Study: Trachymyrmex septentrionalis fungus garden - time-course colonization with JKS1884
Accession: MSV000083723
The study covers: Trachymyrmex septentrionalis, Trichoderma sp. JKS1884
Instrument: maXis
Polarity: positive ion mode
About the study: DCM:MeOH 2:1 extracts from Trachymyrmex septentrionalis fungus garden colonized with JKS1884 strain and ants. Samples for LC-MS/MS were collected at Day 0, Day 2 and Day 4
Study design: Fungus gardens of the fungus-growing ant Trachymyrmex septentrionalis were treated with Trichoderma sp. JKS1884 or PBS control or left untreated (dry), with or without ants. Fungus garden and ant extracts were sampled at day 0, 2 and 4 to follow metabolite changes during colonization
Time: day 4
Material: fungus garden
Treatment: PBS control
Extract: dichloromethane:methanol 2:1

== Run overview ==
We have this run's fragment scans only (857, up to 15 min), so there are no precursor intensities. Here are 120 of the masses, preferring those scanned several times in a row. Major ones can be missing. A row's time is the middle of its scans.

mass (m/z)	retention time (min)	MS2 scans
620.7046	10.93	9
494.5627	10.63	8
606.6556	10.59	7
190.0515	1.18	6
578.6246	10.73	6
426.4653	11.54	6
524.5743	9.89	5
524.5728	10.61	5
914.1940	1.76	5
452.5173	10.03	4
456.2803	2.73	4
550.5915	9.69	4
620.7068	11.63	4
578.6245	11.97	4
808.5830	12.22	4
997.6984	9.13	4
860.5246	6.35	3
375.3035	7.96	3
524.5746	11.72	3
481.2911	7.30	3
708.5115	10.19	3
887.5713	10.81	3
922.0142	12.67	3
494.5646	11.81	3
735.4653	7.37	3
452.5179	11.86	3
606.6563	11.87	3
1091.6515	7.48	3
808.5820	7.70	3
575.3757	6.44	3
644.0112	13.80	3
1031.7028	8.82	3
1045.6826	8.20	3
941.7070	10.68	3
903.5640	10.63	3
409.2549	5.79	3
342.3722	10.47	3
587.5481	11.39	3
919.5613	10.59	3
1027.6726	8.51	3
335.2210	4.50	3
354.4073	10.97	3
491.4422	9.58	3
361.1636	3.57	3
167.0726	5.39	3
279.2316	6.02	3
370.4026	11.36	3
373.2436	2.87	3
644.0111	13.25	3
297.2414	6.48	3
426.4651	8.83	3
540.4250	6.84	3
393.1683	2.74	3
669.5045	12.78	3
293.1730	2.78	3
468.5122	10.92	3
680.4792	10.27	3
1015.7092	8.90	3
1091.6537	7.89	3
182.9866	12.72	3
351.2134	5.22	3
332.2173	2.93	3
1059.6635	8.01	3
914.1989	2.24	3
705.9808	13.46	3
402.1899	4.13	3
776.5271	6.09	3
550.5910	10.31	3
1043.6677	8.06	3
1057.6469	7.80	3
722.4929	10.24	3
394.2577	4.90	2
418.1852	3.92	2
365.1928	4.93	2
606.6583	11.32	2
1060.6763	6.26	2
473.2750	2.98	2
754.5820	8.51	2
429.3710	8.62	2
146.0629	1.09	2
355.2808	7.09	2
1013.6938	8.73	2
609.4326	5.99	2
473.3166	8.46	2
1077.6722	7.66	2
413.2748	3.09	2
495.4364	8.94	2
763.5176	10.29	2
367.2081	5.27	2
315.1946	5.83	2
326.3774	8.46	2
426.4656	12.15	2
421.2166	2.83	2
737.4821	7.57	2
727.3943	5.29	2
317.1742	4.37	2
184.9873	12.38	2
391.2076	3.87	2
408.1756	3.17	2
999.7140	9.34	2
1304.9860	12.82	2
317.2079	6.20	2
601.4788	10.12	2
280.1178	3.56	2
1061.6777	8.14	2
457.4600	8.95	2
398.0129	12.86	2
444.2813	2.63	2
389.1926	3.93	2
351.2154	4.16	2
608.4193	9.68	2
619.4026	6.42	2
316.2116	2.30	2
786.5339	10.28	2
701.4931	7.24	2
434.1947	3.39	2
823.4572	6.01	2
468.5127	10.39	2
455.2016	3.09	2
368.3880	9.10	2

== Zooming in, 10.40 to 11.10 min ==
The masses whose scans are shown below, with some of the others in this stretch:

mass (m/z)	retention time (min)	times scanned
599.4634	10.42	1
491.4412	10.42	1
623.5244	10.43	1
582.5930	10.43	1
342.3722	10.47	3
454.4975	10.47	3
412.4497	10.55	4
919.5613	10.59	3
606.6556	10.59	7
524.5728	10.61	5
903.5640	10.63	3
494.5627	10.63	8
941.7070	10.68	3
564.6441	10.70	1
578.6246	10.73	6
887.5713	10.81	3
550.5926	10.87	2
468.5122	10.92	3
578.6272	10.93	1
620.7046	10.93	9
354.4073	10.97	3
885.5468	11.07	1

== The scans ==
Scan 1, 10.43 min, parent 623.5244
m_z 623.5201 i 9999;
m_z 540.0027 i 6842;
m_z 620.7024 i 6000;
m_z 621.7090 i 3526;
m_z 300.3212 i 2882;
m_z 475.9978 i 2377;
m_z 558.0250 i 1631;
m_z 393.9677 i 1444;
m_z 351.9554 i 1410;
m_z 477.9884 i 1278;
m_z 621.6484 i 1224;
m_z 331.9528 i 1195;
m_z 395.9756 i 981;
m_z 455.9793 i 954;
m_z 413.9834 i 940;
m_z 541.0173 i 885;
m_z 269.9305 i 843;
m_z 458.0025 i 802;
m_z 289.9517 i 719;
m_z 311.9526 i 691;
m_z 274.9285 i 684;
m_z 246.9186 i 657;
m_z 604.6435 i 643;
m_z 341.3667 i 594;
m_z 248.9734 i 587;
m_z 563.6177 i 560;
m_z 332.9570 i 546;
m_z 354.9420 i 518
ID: Reads as inorganic or metal-containing ion. This scan alone may not settle the call.

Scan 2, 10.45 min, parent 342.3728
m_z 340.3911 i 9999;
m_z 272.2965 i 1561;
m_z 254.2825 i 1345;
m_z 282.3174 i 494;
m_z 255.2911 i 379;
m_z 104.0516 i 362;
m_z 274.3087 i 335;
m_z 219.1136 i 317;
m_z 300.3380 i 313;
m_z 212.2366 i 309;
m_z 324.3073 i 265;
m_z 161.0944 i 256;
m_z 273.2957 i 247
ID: Best ion formula, uncertain: C22H48NO+. The call may need more than this one scan. Some main peaks are unassigned, so the spectrum may be mixed.

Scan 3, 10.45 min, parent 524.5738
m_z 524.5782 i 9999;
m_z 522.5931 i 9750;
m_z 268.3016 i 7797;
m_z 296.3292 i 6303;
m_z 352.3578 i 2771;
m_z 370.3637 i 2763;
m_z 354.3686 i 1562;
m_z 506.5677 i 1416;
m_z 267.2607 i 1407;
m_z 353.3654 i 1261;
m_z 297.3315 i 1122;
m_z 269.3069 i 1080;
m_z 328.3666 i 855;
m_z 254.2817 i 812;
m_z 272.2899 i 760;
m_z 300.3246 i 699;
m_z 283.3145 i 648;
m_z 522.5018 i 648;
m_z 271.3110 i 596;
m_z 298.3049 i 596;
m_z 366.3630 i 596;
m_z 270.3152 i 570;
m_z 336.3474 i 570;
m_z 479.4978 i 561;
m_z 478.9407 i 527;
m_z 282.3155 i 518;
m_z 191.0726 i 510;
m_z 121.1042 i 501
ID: Best ion formula, uncertain: C35H74NO+. This scan alone may not settle the call.

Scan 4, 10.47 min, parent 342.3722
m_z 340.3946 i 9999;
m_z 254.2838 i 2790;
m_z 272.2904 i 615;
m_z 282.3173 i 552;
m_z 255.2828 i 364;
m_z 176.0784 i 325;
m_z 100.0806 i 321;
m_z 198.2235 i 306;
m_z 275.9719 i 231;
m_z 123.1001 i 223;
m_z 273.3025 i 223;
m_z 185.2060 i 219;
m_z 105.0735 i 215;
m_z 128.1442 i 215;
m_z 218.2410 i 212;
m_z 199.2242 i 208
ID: Best ion formula, uncertain: C22H48NO+. The call may need more than this one scan. Some main peaks are unassigned, so the spectrum may be mixed.

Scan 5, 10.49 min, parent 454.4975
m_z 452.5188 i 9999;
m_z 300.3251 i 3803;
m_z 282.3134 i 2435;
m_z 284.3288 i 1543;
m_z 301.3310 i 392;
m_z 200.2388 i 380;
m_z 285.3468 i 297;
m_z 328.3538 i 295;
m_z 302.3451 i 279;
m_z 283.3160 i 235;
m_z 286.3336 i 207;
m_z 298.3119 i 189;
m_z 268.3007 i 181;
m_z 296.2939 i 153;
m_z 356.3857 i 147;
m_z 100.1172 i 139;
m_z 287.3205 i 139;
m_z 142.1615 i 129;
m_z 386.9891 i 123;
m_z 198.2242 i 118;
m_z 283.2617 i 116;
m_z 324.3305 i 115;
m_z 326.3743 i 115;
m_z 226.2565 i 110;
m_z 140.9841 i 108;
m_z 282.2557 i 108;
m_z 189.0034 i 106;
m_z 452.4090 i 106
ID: Best ion formula, uncertain: C30H64NO+. This scan alone may not settle the call.

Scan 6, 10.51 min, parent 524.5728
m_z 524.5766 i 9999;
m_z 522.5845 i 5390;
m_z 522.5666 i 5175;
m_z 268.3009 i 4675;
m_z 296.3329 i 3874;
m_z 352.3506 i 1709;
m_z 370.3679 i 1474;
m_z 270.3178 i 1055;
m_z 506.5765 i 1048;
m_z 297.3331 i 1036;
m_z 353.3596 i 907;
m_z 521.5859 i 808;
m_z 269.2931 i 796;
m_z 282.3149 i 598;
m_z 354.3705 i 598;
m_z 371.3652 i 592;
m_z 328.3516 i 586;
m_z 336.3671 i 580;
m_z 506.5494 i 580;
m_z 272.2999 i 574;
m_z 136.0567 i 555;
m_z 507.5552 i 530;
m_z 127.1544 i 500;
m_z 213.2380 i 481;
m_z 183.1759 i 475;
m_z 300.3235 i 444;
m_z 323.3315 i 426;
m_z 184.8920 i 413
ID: Best ion formula, uncertain: C35H74NO+. This scan alone may not settle the call.

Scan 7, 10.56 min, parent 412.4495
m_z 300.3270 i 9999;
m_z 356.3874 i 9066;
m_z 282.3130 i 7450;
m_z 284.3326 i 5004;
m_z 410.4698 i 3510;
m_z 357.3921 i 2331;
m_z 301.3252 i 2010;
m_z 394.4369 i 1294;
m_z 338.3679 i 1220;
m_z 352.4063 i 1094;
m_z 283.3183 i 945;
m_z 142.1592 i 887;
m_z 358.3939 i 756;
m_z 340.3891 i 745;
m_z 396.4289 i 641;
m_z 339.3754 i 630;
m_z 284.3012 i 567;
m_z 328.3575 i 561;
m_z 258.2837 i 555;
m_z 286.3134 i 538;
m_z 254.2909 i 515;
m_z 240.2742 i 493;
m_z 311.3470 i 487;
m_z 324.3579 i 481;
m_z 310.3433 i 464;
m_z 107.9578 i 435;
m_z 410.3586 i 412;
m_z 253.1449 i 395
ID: Best ion formula, uncertain: C27H58NO+. This scan alone may not settle the call.

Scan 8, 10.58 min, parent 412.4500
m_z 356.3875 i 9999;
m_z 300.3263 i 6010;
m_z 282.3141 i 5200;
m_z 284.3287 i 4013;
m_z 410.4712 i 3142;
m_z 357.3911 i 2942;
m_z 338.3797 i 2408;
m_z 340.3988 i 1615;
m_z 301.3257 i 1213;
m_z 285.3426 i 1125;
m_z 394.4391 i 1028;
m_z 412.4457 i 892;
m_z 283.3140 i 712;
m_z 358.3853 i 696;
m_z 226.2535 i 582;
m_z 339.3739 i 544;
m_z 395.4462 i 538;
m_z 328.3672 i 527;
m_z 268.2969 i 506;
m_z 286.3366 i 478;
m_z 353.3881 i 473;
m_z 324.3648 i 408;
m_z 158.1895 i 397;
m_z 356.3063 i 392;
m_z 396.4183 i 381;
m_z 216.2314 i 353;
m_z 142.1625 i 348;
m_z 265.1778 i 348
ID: Best ion formula, uncertain: C27H58NO+. This scan alone may not settle the call.

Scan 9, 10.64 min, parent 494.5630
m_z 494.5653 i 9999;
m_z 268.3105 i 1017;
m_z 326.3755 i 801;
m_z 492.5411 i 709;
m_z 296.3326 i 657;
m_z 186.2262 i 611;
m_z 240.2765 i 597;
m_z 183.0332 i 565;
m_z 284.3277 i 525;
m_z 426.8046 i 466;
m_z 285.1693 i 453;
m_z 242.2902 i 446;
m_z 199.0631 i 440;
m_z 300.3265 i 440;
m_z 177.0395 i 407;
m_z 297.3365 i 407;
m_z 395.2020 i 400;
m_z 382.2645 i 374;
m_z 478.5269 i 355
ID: Best ion formula, uncertain: C34H72N+. This scan alone may not settle the call.

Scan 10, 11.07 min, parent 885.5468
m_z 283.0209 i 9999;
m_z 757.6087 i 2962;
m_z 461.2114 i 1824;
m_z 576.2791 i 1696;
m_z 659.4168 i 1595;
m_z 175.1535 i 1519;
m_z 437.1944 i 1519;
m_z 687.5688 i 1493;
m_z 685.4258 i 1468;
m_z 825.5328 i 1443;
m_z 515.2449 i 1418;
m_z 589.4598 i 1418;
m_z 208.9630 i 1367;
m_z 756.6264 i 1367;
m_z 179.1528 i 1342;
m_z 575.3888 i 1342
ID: Likely formula C45H83O13P ([M+Na]+, ion C45H83NaO13P+). Class: Glycerophospholipids.
Assigned peaks: 515.2449 C25H40O9P+ | 575.3888 C32H57NaO5P+ | 685.4258 C31H67NaO12P+

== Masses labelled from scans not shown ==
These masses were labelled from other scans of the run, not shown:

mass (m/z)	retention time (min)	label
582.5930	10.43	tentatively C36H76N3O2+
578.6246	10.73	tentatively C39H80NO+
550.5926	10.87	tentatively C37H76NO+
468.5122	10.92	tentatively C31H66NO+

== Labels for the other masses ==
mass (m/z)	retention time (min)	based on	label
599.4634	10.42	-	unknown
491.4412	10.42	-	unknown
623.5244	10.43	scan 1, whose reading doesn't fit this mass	unknown
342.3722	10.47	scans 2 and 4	tentatively C22H48NO+ (the spectrum may be mixed)
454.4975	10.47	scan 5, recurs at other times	tentatively C30H64NO+ (perhaps background, or a peak's tail)
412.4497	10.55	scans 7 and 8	tentatively C27H58NO+
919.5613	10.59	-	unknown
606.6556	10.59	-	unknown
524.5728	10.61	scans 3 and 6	tentatively C35H74NO+
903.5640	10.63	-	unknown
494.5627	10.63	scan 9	tentatively C34H72N+
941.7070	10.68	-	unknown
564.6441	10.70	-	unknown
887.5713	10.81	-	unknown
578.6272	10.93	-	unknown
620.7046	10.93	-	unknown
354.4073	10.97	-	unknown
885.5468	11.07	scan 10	probably C45H83O13P [M+Na]+